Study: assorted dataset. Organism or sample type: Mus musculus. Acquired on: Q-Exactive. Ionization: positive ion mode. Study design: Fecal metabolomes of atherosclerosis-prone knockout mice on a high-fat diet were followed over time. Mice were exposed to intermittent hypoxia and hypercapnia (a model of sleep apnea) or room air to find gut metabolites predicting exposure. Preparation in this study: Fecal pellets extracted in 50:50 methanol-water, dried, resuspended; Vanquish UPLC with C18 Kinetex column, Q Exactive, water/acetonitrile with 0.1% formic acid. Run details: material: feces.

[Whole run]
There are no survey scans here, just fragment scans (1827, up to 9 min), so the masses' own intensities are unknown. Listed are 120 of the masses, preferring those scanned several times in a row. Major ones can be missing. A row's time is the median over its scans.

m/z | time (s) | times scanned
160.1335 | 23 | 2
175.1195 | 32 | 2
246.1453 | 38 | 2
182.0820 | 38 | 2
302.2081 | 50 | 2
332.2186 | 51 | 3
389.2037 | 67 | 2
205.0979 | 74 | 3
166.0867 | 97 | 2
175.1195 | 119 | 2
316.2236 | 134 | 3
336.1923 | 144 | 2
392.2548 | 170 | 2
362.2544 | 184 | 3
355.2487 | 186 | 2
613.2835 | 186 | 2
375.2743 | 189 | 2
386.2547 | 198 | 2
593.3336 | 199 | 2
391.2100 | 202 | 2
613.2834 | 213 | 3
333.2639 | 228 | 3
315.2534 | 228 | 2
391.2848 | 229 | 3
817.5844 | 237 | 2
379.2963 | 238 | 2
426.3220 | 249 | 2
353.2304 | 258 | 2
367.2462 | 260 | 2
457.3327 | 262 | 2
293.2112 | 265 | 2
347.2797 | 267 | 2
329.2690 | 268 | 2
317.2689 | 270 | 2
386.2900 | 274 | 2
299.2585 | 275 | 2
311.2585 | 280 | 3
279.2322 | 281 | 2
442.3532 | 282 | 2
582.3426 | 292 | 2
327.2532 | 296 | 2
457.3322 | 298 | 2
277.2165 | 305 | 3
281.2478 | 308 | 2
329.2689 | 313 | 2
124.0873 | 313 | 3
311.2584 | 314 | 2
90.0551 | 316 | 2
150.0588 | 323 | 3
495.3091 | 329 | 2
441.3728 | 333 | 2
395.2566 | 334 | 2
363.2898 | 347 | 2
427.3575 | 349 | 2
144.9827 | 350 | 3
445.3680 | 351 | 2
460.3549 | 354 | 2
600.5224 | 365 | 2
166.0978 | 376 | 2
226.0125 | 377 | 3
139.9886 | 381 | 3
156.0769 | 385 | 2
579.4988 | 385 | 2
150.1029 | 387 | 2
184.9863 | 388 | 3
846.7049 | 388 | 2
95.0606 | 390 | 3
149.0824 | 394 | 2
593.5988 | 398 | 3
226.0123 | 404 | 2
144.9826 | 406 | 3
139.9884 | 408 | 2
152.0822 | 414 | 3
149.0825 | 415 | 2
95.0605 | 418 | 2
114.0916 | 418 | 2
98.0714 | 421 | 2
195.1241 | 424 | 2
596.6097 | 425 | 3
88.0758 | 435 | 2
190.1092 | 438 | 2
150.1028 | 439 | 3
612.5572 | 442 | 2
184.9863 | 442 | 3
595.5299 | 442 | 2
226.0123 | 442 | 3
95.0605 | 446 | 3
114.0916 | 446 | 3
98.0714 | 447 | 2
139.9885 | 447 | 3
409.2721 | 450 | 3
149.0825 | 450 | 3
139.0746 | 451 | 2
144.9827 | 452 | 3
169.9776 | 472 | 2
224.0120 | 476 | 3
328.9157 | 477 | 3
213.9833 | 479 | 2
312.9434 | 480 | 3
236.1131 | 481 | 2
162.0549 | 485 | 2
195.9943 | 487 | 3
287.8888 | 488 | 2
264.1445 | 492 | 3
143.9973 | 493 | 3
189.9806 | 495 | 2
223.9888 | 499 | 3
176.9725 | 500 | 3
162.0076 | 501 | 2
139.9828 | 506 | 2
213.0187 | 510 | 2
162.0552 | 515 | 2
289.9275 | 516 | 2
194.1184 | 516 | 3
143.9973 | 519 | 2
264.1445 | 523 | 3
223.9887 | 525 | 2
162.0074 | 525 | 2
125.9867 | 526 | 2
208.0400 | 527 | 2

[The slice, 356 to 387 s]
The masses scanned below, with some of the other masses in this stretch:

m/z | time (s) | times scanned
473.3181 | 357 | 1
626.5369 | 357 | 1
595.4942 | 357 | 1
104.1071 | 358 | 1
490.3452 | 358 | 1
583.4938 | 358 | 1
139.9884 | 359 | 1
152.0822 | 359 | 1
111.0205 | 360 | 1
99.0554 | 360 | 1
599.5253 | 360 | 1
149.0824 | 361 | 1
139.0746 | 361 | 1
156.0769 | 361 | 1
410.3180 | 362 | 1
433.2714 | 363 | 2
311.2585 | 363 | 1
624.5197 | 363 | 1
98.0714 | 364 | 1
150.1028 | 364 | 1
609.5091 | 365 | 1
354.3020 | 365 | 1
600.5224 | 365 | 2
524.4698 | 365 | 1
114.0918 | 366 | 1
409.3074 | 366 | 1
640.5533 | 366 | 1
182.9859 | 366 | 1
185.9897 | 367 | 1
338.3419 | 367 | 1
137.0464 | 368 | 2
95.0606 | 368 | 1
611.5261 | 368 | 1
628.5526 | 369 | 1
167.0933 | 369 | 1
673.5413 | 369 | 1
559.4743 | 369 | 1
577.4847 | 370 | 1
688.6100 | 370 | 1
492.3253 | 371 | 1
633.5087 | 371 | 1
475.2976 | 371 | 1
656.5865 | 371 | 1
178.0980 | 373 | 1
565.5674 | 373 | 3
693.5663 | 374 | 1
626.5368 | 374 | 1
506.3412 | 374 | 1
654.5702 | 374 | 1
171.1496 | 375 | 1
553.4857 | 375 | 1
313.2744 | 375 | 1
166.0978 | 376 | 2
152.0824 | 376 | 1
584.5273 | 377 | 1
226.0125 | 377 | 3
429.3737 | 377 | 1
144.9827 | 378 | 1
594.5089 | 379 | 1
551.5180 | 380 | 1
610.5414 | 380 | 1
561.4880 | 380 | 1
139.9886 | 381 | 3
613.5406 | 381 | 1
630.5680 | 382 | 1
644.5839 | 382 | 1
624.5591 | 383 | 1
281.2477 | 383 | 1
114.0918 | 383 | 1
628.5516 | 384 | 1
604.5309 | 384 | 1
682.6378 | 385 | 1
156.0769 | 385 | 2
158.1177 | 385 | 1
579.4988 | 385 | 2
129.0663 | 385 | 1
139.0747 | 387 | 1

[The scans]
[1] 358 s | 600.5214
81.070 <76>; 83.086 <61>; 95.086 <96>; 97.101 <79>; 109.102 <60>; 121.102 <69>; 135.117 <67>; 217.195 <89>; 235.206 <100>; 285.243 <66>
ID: Likely formula C35H66O6 ([M+NH4]+, ion C35H70NO6+).

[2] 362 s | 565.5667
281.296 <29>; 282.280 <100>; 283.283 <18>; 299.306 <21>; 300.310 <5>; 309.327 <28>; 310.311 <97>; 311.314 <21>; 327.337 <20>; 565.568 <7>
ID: Likely N-[2-(hexadecanoylamino)ethyl]octadecanamide, CCCCCCCCCCCCCCCCCC(=O)NCCNC(=O)CCCCCCCCCCCCCCC or a close isomer (C36H72N2O2, [M+H]+).

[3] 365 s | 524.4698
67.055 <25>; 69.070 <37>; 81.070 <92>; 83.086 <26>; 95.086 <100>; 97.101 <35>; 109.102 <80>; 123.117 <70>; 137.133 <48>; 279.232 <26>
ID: Small ions: 137.133 C10H17+, 123.117 C9H15+, 109.102 C8H13+, 95.086 C7H11+, 81.070 C6H9+. Formula candidates: C32H62NO4+, score 0.61.

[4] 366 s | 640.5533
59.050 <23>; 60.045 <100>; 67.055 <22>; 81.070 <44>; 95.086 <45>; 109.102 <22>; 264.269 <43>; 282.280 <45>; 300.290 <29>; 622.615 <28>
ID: Small ions: 109.102 C8H13+, 95.086 C7H11+, 81.070 C6H9+, 60.045 C2H6NO+, 59.050 C3H7O+. Formula candidates: C38H74NO6+, score 0.60.

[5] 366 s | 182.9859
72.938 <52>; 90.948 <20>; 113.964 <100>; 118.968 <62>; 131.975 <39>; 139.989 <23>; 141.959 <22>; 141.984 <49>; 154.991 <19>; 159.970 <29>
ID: Reads as inorganic or metal-containing ion.

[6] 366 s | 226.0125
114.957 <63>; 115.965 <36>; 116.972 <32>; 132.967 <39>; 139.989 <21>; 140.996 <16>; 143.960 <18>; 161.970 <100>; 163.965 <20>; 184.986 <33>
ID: Reads as inorganic or metal-containing ion.

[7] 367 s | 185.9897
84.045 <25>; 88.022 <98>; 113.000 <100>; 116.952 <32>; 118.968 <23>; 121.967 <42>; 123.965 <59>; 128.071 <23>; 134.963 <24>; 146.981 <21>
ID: Not annotated.

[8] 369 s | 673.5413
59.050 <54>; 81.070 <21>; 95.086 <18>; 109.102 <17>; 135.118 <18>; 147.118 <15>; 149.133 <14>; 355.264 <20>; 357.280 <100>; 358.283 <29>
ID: Ion formula probably C42H73O6+.

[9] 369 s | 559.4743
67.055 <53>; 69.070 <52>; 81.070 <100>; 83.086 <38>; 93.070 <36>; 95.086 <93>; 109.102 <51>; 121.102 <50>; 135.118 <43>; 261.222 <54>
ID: Ion formula probably C36H63O4+.

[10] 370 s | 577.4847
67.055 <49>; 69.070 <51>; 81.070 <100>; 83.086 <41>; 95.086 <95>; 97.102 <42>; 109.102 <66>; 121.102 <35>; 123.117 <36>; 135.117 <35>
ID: Small ions: 109.102 C8H13+, 95.086 C7H11+, 81.070 C6H9+, 69.070 C5H9+, 67.055 C5H7+. Formula candidates: C36H65O5+, score 0.78.

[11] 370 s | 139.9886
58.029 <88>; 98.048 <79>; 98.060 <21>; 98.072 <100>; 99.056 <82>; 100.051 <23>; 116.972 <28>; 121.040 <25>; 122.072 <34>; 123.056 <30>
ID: No annotation.

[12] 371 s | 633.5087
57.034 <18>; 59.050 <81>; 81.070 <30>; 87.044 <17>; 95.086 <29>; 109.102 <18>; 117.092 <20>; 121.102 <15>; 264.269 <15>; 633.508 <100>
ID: Likely formula C37H70O6 ([M+Na]+, ion C37H70NaO6+). Another ion of the same compound would help confirm this.

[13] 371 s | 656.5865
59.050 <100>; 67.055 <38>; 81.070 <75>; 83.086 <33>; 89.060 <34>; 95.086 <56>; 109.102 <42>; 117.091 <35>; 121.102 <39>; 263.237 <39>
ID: Small ions: 109.102 C8H13+, 95.086 C7H11+, 81.070 C6H9+, 67.055 C5H7+, 59.050 C3H7O+.

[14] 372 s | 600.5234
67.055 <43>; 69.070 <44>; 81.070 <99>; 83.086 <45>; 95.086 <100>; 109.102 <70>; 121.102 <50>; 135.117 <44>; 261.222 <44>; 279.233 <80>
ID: Ion formula probably C35H70NO6+. This spectrum alone may not be enough to confirm it.

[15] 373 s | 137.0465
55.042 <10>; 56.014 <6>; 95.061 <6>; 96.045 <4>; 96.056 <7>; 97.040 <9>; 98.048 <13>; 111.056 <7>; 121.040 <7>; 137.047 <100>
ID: Likely formula C5H4N4O ([M+H]+, ion C5H5N4O+).

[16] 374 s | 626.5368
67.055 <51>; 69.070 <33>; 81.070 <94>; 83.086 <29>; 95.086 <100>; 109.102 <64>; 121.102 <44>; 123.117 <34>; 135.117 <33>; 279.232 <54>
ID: Likely formula C37H68O6 ([M+NH4]+, ion C37H72NO6+).
Possible structures for C37H68O6 [M+NH4]+ (probability): CCCCCCC(O)CC=CCCCCCCCC(=O)OCOC(=O)CCCCCCCC=CCC(O)CCCCCC, p=0.09 | CCCCCC=CCC(O)CCCCCCCCC(=O)OCOC(=O)CCCCCCCCC(O)CC=CCCCCC, p=0.05 | other, p=0.86

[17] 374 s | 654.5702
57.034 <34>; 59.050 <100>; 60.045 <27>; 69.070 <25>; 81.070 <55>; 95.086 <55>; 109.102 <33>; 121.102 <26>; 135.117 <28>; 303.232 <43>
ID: Small ions: 109.102 C8H13+, 95.086 C7H11+, 81.070 C6H9+, 59.050 C3H7O+, 57.034 C3H5O+. Formula candidates: C39H76NO6+, score 0.44.

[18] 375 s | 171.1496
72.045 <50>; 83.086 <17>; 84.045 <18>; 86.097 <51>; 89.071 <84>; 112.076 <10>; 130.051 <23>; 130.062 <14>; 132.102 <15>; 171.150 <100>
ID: Mass differences fit C3H9N to 112.076. Likely formula C9H18N2O ([M+H]+, ion C9H19N2O+).
Possible structures for C9H18N2O [M+H]+ (probability): 3-Cyclohexyl-1,1-dimethylurea, CN(C)C(=O)NC1CCCCC1, p=0.45 | other, p=0.55

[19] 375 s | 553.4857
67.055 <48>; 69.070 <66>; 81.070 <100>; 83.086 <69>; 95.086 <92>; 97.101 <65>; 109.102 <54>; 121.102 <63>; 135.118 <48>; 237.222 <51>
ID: Small ions: 97.101 C7H13+, 95.086 C7H11+, 83.086 C6H11+, 81.070 C6H9+, 69.070 C5H9+. Formula candidates: C34H65O5+, score 0.50.

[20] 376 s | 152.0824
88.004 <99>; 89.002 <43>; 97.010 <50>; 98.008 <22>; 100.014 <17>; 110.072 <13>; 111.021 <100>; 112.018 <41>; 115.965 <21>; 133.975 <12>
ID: Mass differences fit C2H2O to 110.072. Ion formula probably C7H10N3O+. This scan alone may not settle the call. Much of the strong signal is not assigned to this ion.

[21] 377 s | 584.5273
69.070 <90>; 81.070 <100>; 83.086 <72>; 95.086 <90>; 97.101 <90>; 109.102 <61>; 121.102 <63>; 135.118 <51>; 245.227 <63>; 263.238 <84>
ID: The ion is C35H70NO5+.

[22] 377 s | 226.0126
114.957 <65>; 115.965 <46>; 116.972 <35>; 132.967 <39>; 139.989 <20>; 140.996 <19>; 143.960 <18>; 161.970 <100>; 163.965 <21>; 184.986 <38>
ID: Reads as inorganic or metal-containing ion.

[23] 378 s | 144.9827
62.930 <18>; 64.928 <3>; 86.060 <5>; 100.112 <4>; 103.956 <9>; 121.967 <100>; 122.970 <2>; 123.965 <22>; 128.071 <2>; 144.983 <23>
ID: Reads as inorganic or metal-containing ion.

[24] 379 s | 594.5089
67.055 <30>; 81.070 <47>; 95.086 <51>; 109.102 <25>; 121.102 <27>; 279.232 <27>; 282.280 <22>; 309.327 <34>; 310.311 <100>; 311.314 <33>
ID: The ion is C36H68NO5+.

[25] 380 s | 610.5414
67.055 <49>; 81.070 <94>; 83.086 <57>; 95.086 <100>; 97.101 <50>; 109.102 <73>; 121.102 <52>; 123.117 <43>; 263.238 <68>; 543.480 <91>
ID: The ion is C37H72NO5+. Another ion of the same compound would help confirm this.

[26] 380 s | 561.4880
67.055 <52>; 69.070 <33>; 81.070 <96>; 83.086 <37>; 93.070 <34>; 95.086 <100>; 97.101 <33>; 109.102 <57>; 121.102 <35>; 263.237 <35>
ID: The ion is C36H65O4+.

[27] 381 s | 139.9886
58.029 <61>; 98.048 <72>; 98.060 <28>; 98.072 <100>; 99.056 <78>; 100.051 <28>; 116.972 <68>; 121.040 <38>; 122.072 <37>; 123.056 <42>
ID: Unknown.

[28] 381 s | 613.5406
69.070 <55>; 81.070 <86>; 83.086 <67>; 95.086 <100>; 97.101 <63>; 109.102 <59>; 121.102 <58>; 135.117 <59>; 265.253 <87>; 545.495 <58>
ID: Ion formula probably C37H73O6+.
Possible structures for C37H72O6 [M+H]+ (probability): CCCCCCCCCCCCCCCC(=O)OC(CCCCCCCCCCC)CCCCCC(=O)OCC(O)CO, p=0.07 | CCCCCCCCCCCCCCCC(=O)OC(CCCCCCCCC)CCCCCCCC(=O)OCC(O)CO, p=0.07 | 12-hydroxyoctadecanoyloxymethyl 12-hydroxyoctadecanoate, CCCCCCC(O)CCCCCCCCCCC(=O)OCOC(=O)CCCCCCCCCCC(O)CCCCCC, p=0.04 | CCCCCCCCCCCCCCCC(=O)OC(CCCCCCCCCCCCC)CCCC(=O)OCC(O)CO, p=0.04 | other, p=0.78

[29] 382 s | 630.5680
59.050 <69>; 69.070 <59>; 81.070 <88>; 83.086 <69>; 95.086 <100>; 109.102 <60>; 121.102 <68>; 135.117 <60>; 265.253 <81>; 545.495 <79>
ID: Small ions: 109.102 C8H13+, 95.086 C7H11+, 83.086 C6H11+, 81.070 C6H9+, 59.050 C3H7O+. Formula candidates: C37H76NO6+, score 0.90. If right, neutral C37H72O6, [M+NH4]+.

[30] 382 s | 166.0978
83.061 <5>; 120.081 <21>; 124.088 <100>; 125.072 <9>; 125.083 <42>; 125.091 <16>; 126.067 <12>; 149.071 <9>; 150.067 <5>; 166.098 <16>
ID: Mass differences fit C2H2O to 124.088. Likely formula C8H11N3O ([M+H]+, ion C8H12N3O+).
Possible structures for C8H11N3O [M+H]+ (probability): N-(2,5-dimethylpyrimidin-4-yl)acetamide, CC(=O)Nc1nc(C)ncc1C (in silico), p=0.09 | CC(=O)Nc1cnc(C)nc1C (in silico), p=0.04 | CC(=O)Nc1nc(C)cnc1C (in silico), p=0.04 | other, p=0.83

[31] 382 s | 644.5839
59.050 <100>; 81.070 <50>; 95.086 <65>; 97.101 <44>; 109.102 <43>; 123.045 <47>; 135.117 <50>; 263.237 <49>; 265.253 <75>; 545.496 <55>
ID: Small ions: 123.045 C7H7O2+, 97.101 C7H13+, 95.086 C7H11+, 81.070 C6H9+, 59.050 C3H7O+. Formula candidates: C38H78NO6+, score 0.90. If right, neutral C38H74O6, [M+NH4]+.

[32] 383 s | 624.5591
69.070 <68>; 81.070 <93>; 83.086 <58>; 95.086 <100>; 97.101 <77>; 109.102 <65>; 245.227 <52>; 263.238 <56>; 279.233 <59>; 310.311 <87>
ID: Ion formula probably C38H74NO5+.

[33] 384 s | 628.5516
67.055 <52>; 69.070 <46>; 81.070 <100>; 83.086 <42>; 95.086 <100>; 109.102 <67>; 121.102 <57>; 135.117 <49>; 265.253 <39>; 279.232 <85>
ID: Likely formula C37H70O6 ([M+NH4]+, ion C37H74NO6+).

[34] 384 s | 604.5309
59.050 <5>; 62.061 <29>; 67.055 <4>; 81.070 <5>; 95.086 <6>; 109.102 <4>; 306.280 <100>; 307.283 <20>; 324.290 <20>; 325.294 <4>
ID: Tentatively the lipid Cer 38:4;O3 (C38H69NO4, [M+H]+). This scan alone may not settle the call.

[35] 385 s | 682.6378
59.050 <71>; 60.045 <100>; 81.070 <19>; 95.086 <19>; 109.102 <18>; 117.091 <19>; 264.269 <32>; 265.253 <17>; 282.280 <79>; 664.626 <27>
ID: Likely formula C42H83NO5 ([M+H]+, ion C42H84NO5+).

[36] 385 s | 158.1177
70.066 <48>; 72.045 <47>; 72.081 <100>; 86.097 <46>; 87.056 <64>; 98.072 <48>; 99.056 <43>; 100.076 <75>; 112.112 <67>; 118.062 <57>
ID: Likely formula C8H15NO2 ([M+H]+, ion C8H16NO2+).

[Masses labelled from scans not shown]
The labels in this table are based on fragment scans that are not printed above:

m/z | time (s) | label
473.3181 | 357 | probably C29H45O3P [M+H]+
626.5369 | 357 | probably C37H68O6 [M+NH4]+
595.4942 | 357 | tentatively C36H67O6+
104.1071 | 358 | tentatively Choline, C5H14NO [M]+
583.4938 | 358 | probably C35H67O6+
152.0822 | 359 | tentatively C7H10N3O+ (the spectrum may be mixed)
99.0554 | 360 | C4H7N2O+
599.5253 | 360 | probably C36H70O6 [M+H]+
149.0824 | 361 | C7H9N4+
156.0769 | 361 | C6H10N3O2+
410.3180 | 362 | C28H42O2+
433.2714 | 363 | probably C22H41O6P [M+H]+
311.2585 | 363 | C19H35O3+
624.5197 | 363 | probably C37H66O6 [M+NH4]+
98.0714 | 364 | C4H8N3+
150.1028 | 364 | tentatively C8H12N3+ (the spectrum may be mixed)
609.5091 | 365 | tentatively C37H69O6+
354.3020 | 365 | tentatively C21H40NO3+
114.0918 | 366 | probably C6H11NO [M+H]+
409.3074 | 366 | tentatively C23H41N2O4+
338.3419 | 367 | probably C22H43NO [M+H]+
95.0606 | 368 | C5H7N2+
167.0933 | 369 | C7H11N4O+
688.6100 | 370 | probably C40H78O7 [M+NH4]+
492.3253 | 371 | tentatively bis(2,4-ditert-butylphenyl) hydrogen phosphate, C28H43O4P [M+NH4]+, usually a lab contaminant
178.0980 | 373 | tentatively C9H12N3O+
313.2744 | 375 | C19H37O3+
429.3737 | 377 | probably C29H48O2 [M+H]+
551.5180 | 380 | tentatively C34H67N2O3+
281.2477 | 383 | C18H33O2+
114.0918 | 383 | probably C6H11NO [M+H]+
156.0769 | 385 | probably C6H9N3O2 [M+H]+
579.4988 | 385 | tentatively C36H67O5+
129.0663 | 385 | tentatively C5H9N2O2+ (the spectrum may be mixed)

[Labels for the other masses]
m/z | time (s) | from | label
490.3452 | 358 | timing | probably [M+NH4]+ of the molecule that gives 473.3181 (C29H45O3P)
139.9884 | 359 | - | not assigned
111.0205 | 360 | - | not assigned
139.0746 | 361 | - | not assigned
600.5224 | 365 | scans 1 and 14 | probably C35H66O6 [M+NH4]+
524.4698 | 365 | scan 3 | not assigned
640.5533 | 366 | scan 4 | not assigned
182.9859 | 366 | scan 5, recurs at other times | probably an inorganic or metal-containing ion (perhaps background, or a peak's tail)
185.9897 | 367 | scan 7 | not assigned
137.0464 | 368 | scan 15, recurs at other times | probably C5H4N4O [M+H]+ (perhaps background, or a peak's tail)
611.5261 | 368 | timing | probably [M+H]+ of the molecule that gives 633.5087 (C37H70O6)
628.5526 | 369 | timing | probably [M+NH4]+ of the molecule that gives 633.5087 (C37H70O6)
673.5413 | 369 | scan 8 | tentatively C42H73O6+
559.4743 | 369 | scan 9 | tentatively C36H63O4+
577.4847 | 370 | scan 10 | not assigned
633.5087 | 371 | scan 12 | probably C37H70O6 [M+Na]+
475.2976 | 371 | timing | probably [M+H]+ of the molecule that gives 492.3253 (C28H43O4P), usually a lab contaminant
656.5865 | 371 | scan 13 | not assigned
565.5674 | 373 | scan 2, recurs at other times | likely N-[2-(hexadecanoylamino)ethyl]octadecanamide or an isomer, C36H72N2O2 [M+H]+, usually a lab contaminant (perhaps background, or a peak's tail)
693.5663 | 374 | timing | probably [M+Na]+ of the molecule that gives 688.6100 (C40H78O7)
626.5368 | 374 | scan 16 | probably C37H68O6 [M+NH4]+
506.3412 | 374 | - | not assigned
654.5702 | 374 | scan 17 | not assigned
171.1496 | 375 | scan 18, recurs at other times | probably C9H18N2O [M+H]+ (perhaps background, or a peak's tail)
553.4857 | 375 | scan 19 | not assigned
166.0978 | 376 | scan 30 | probably C8H11N3O [M+H]+
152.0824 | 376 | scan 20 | tentatively C7H10N3O+ (the spectrum may be mixed)
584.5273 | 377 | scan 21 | C35H70NO5+
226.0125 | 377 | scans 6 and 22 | probably an inorganic or metal-containing ion
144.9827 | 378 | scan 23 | probably an inorganic or metal-containing ion
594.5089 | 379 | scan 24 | C36H68NO5+
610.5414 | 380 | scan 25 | probably C37H72NO5+
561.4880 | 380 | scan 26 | C36H65O4+
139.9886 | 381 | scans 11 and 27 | not assigned
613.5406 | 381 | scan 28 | tentatively C37H73O6+
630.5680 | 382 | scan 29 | not assigned
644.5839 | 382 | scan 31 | not assigned
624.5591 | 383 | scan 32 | tentatively C38H74NO5+
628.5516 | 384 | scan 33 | probably C37H70O6 [M+NH4]+
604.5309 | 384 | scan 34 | tentatively Cer 38:4;O3, C38H69NO4 [M+H]+
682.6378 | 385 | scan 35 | probably C42H83NO5 [M+H]+
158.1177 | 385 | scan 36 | probably C8H15NO2 [M+H]+
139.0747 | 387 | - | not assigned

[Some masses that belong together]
- At 357 s, 2 masses probably come from one molecule, C29H45O3P: 473.3181 [M+H]+ and 490.3452 [M+NH4]+.
- At 370 s, 2 masses probably come from one molecule, C40H78O7: 688.6100 [M+NH4]+ and 693.5663 [M+Na]+.
- At 371 s, 2 masses probably come from one molecule, tentatively bis(2,4-ditert-butylphenyl) hydrogen phosphate (C28H43O4P), usually a lab contaminant: 492.3253 [M+NH4]+ and 475.2976 [M+H]+.
- At 371 s, 3 masses probably come from one molecule, C37H70O6: 633.5087 [M+Na]+, 611.5261 [M+H]+ and 628.5526 [M+NH4]+.